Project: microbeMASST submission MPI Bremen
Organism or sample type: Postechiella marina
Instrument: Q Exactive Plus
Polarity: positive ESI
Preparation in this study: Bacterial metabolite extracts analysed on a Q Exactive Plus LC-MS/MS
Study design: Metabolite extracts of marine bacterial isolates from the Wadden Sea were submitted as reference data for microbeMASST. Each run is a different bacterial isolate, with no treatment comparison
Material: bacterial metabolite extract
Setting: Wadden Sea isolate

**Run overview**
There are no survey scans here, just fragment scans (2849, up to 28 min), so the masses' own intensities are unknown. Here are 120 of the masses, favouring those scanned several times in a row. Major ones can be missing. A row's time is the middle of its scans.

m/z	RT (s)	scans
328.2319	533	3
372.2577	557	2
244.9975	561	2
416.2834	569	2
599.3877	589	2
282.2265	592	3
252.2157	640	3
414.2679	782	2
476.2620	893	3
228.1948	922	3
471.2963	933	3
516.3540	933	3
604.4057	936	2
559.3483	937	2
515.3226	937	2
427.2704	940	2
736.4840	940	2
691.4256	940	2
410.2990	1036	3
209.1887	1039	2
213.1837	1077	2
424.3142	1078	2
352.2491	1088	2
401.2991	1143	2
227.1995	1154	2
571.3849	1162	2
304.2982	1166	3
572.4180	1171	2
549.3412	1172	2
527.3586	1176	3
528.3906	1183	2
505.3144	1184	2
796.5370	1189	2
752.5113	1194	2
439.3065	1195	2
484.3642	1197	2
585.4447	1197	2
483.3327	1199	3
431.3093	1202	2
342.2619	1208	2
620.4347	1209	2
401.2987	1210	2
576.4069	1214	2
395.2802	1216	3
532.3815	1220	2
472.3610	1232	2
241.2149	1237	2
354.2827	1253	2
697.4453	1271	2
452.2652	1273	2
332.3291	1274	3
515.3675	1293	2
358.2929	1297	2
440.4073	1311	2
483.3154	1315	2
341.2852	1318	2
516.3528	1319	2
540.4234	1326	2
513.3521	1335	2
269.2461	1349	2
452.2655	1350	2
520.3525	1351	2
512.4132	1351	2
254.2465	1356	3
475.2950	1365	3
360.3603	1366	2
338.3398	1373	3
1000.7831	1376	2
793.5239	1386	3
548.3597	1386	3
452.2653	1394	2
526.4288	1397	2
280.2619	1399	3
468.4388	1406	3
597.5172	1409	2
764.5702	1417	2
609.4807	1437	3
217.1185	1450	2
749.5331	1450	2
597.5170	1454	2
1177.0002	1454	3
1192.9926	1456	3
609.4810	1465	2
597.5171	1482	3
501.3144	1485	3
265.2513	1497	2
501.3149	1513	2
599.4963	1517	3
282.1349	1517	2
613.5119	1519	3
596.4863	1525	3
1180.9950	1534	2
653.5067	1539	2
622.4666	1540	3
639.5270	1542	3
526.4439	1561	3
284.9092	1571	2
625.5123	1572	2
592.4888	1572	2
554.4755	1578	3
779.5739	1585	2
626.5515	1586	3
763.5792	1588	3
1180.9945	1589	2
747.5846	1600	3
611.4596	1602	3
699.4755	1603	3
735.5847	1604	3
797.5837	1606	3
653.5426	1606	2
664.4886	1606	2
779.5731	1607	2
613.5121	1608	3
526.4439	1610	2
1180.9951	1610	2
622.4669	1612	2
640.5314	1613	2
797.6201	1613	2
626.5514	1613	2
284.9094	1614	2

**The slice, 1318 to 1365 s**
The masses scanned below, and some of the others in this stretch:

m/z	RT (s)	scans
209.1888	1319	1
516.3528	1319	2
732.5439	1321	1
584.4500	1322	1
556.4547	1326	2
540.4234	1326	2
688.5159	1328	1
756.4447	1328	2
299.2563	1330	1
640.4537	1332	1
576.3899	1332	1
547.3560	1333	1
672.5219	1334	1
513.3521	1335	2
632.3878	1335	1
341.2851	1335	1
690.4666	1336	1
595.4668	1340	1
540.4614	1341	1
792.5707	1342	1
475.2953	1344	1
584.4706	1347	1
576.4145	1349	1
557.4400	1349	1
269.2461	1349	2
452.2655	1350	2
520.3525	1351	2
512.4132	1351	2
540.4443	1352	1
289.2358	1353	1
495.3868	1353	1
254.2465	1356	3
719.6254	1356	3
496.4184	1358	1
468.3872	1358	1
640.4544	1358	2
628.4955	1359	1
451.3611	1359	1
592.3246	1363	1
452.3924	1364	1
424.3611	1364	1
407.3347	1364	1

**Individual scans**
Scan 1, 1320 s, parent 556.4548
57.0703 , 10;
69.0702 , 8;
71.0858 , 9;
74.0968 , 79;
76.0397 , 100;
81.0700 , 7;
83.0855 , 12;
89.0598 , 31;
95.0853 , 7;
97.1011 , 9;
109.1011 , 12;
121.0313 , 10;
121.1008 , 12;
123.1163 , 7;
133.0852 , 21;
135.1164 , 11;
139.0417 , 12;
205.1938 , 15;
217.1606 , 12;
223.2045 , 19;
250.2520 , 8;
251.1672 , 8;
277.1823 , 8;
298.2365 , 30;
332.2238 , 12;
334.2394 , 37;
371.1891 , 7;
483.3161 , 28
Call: Ion C32H62NO6+, likely [M+H]+ of C32H61NO6; structure open. Confidence 0.77.
Fragment ions:
57.0703 C4H9+
69.0702 C5H9+
71.0858 C5H11+
74.0968 C4H12N+
76.0397 C2H6NO2+
81.0700 C6H9+
83.0855 C6H11+
95.0853 C7H11+
97.1011 C7H13+
109.1011 C8H13+
121.1008 C9H13+
123.1163 C9H15+
135.1164 C10H15+
205.1938 C15H25+
223.2045 C15H27O+
250.2520 C17H32N+
298.2365 C17H32NO3+

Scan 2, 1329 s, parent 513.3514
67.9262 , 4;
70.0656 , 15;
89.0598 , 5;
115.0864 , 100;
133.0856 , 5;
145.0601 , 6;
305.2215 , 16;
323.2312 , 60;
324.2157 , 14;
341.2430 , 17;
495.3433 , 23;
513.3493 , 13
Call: Candidate ion formulas, none certain: C27H49N2O7+ 0.75; C28H45N6O3+ 0.15. Top candidate: [M+H]+ of C27H48N2O7. Under C27H49N2O7+: fragments: 495.3433 C27H47N2O6+, 341.2430 C18H33N2O4+, 324.2157 C18H30NO4+, 323.2312 C18H31N2O3+, 305.2215 C18H29N2O2+, 145.0601 C5H9N2O3+, 115.0864 C5H11N2O+, 70.0656 C4H8N+. Losses from the precursor: H2O to 495.3433.

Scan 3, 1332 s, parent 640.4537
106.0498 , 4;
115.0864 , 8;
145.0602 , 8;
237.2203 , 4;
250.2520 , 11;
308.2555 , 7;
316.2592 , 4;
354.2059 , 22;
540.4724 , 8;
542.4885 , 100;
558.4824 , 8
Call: Ion formula probably C34H67NNaO6S+. Confidence 0.60.
Chance of each structure for C34H67NO6S [M+Na]+:
Flavocristamide A, CC(C)CCCCCCCCCC=CC(O)C(CS(=O)(=O)O)NC(=O)CC(O)CCCCCCCCCCCC(C)C: 0.38
something else: 0.62
Fragment ions:
106.0498 C3H8NO3+
237.2203 C16H29O+
250.2520 C17H32N+
308.2555 C17H35NNaO2+
316.2592 C19H35NNaO+
354.2059 C17H33NNaO3S+
542.4885 C34H65NNaO2+ (H2O4S lost)
558.4824 C34H65NNaO3+ (H2O3S lost)

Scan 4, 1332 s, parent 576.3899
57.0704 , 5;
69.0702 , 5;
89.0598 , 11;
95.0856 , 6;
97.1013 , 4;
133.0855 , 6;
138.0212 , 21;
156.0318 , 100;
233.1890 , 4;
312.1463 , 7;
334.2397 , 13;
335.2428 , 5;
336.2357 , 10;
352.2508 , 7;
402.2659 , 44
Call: Candidate ion formulas, none certain: C30H58NO7S+ 0.11. Low-mass fragments fit 133.0855 C6H13O3+, 95.0856 C7H11+, 89.0598 C4H9O2+, 69.0702 C5H9+.

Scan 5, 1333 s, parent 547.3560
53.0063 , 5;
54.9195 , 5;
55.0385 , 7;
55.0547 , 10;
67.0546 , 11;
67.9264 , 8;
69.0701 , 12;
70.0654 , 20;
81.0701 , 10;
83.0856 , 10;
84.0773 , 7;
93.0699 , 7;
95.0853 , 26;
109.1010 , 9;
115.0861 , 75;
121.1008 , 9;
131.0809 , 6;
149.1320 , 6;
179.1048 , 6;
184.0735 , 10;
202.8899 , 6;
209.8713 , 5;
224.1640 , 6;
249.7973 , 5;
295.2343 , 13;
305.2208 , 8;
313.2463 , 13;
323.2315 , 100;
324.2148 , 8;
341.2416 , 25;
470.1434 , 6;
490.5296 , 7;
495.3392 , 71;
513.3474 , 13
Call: Low-mass fragments fit 149.1320 C11H17+, 131.0809 C5H11N2O2+, 121.1008 C9H13+, 115.0861 C5H11N2O+, 109.1010 C8H13+, 95.0853 C7H11+, 93.0699 C7H9+, 83.0856 C6H11+, 81.0701 C6H9+, 70.0654 C4H8N+, 69.0701 C5H9+, 67.0546 C5H7+, 55.0547 C4H7+. Commonly read as 70.0654 (proline immonium), though other structures fit.

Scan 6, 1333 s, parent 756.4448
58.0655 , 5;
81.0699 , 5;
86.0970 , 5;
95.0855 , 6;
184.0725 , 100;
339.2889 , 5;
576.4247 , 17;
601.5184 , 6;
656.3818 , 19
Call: Low-mass fragments fit 95.0855 C7H11+, 81.0699 C6H9+, 58.0655 C3H8N+.

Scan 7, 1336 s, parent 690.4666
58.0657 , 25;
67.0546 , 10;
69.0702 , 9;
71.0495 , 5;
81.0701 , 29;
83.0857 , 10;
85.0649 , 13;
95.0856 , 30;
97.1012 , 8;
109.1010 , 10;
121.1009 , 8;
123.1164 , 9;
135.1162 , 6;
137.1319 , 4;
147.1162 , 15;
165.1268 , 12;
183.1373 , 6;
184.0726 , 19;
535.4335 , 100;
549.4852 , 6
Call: Ion C36H69NO9P+, likely [M+H]+ of C36H68NO9P; structure open. Confidence 0.75. Class: Glycerophospholipids.
Fragment ions:
58.0657 C3H8N+
67.0546 C5H7+
69.0702 C5H9+
71.0495 C4H7O+
81.0701 C6H9+
83.0857 C6H11+
85.0649 C5H9O+
95.0856 C7H11+
97.1012 C7H13+
109.1010 C8H13+
121.1009 C9H13+
123.1164 C9H15+
135.1162 C10H15+
137.1319 C10H17+
147.1162 C11H15+
165.1268 C11H17O+
183.1373 C11H19O2+
184.0726 C5H15NO4P+
535.4335 C33H59O5+
549.4852 C35H65O4+

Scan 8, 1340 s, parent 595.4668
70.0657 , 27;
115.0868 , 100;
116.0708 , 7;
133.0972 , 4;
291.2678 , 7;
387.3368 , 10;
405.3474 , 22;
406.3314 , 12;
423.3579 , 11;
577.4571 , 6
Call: Ion C34H63N2O6+, likely [M+H]+ of C34H62N2O6; structure open. Confidence 0.78.
Fragment ions:
70.0657 C4H8N+
115.0868 C5H11N2O+
116.0708 C5H10NO2+
133.0972 C5H13N2O2+
291.2678 C20H35O+
387.3368 C25H43N2O+
405.3474 C25H45N2O2+
406.3314 C25H44NO3+
423.3579 C25H47N2O3+
577.4571 C34H61N2O5+ (H2O lost)

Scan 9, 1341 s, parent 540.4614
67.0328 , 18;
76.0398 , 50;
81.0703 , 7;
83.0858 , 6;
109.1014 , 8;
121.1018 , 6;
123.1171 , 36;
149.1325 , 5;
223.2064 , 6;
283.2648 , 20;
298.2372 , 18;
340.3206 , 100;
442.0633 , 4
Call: Ion formula probably C32H62NO5+. Confidence 0.51.
Fragment ions:
81.0703 C6H9+
83.0858 C6H11+
109.1014 C8H13+
121.1018 C9H13+
123.1171 C9H15+
149.1325 C11H17+
298.2372 C17H32NO3+
340.3206 C21H42NO2+

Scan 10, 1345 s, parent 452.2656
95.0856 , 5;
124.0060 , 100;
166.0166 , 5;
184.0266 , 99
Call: Candidate ion formulas, none certain: C21H42NO7S+ 0.76. Under C21H42NO7S+: peaks explained: 184.0266 C4H10NO5S+, 166.0166 C4H8NO4S+, 124.0060 C2H6NO3S+, 95.0856 C7H11+.

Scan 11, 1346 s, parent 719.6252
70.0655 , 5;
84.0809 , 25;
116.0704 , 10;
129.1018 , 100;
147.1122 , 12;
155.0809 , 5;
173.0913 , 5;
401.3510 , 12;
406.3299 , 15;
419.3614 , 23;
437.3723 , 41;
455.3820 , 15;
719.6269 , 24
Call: [M+H]+ of C44H82N2O5; a weak lead is CCCCCCCC=CCCCCCCCC(=O)OC(CCCC=CCCCCCCCC)CCCCCCCC(=O)NC(CCCN)C(=O)O or something close to it. Confidence 0.52. Class: Carboxylic acids and derivatives.
Fragment ions:
70.0655 C4H8N+
84.0809 C5H10N+
116.0704 C5H10NO2+
129.1018 C6H13N2O+
147.1122 C6H15N2O2+
155.0809 C7H11N2O2+
173.0913 C7H13N2O3+
401.3510 C26H45N2O+
406.3299 C25H44NO3+
419.3614 C26H47N2O2+
437.3723 C26H49N2O3+
455.3820 C26H51N2O4+
719.6269 C44H83N2O5+ precursor

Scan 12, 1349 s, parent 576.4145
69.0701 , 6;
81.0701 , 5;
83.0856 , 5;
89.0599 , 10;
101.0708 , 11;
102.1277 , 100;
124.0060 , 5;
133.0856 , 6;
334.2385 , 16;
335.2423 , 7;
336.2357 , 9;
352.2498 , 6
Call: Low-mass fragments fit 133.0856 C6H13O3+, 102.1277 C6H16N+, 101.0708 C4H9N2O+, 89.0599 C4H9O2+, 83.0856 C6H11+, 69.0701 C5H9+.

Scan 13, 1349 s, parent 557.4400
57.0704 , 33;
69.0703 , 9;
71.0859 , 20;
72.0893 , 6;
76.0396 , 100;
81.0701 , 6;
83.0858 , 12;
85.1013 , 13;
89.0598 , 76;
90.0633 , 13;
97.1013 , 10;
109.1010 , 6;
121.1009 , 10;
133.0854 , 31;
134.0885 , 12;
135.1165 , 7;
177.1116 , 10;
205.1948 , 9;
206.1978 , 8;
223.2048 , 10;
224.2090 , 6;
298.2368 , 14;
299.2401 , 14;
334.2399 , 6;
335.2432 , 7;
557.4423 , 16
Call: The ion is C28H62NO9+. What was isolated is the M+1 isotope of that ion. Confidence 0.91.

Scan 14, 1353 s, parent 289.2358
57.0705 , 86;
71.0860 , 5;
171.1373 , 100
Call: Tentatively 2-(2-butoxyethoxy)ethyl 2-ethylhexanoate, CCCCOCCOCCOC(=O)C(CC)CCCC (C16H32O4, [M+H]+). Confidence 0.51. Class: Fatty Acyls.
Chance of each structure for C16H32O4 [M+H]+:
2-(2-butoxyethoxy)ethyl 2-ethylhexanoate, CCCCOCCOCCOC(=O)C(CC)CCCC: 0.51
something else: 0.49
Fragment ions:
57.0705 C4H9+
71.0860 C5H11+
171.1373 C10H19O2+

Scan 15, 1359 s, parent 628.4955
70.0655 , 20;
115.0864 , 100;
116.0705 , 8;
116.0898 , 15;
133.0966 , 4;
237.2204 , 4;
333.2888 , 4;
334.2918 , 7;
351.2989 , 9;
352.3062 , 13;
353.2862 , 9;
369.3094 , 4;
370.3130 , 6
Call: Low-mass fragments fit 116.0705 C5H10NO2+, 115.0864 C5H11N2O+, 70.0655 C4H8N+. Commonly read as 70.0655 (proline immonium), though other structures fit.

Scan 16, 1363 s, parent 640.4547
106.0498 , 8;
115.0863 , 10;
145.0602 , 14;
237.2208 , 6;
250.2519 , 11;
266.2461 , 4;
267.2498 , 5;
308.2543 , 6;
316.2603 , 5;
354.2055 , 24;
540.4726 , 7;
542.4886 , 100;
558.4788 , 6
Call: Ion formula probably C34H67NNaO6S+. Confidence 0.60.
Chance of each structure for C34H67NO6S [M+Na]+:
Flavocristamide A, CC(C)CCCCCCCCCC=CC(O)C(CS(=O)(=O)O)NC(=O)CC(O)CCCCCCCCCCCC(C)C: 0.37
something else: 0.63
Fragment ions:
106.0498 C3H8NO3+
237.2208 C16H29O+
250.2519 C17H32N+
266.2461 C15H33NNaO+
308.2543 C17H35NNaO2+
316.2603 C19H35NNaO+
354.2055 C17H33NNaO3S+
542.4886 C34H65NNaO2+ (H2O4S lost)

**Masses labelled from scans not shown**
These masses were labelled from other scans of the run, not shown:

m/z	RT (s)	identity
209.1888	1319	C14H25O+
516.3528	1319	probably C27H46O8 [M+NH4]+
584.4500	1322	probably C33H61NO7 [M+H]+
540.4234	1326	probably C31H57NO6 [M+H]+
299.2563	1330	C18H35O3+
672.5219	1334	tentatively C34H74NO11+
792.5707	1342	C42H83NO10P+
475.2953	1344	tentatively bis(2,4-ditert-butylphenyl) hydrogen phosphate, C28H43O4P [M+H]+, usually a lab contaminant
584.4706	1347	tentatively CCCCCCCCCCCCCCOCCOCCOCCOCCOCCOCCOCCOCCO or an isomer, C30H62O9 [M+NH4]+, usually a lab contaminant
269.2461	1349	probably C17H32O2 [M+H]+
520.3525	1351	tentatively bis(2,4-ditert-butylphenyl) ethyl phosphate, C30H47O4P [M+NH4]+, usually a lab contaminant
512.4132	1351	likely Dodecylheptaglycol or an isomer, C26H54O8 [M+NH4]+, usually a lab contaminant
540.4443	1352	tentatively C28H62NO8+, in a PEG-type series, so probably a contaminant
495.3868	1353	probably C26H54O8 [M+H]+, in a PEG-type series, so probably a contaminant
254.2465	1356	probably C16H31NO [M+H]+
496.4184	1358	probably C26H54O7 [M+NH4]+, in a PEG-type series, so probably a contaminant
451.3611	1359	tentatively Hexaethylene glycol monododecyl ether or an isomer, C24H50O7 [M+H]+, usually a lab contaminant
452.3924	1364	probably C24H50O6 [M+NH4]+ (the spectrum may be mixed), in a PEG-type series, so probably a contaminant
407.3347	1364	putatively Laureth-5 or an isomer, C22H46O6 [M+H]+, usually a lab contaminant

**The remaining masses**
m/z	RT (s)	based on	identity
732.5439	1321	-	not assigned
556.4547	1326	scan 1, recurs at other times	probably C32H61NO6 [M+H]+ (perhaps background, or a peak's tail)
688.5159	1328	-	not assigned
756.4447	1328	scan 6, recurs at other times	not assigned (perhaps background, or a peak's tail)
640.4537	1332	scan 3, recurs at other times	tentatively C34H67NNaO6S+ (perhaps background, or a peak's tail)
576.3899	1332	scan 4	not assigned
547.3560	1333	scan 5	not assigned
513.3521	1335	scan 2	not assigned
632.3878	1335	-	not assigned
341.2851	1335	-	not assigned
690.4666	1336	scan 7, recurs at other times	probably C36H68NO9P [M+H]+ (perhaps background, or a peak's tail)
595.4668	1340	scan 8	probably C34H62N2O6 [M+H]+
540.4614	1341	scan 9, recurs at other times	tentatively C32H62NO5+ (perhaps background, or a peak's tail)
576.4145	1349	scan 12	not assigned
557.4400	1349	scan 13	perhaps an isotope peak of C28H62NO9+
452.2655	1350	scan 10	not assigned
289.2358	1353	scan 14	tentatively 2-(2-butoxyethoxy)ethyl 2-ethylhexanoate, C16H32O4 [M+H]+, usually a lab contaminant
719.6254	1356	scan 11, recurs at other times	tentatively CCCCCCCC=CCCCCCCCC(=O)OC(CCCC=CCCCCCCCC)CCCCCCCC(=O)NC(CCCN)C(=O)O or an isomer, C44H82N2O5 [M+H]+ (perhaps background, or a peak's tail)
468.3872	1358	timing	probably [M+NH4]+ of the molecule that gives 451.3611 (tentatively Hexaethylene glycol monododecyl ether or an isomer), usually a lab contaminant
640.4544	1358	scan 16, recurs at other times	tentatively C34H67NNaO6S+ (perhaps background, or a peak's tail)
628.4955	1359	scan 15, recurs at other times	not assigned (perhaps background, or a peak's tail)
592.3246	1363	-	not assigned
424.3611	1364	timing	probably [M+NH4]+ of the molecule that gives 407.3347 (putatively Laureth-5 or an isomer), usually a lab contaminant

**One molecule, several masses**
- At 1359 s, 2 masses probably come from one molecule, tentatively Hexaethylene glycol monododecyl ether or an isomer (C24H50O7), usually a lab contaminant: 451.3611 [M+H]+ and 468.3872 [M+NH4]+.
- At 1364 s, 2 masses probably come from one molecule, putatively Laureth-5 or an isomer (C22H46O6), usually a lab contaminant: 407.3347 [M+H]+ and 424.3611 [M+NH4]+.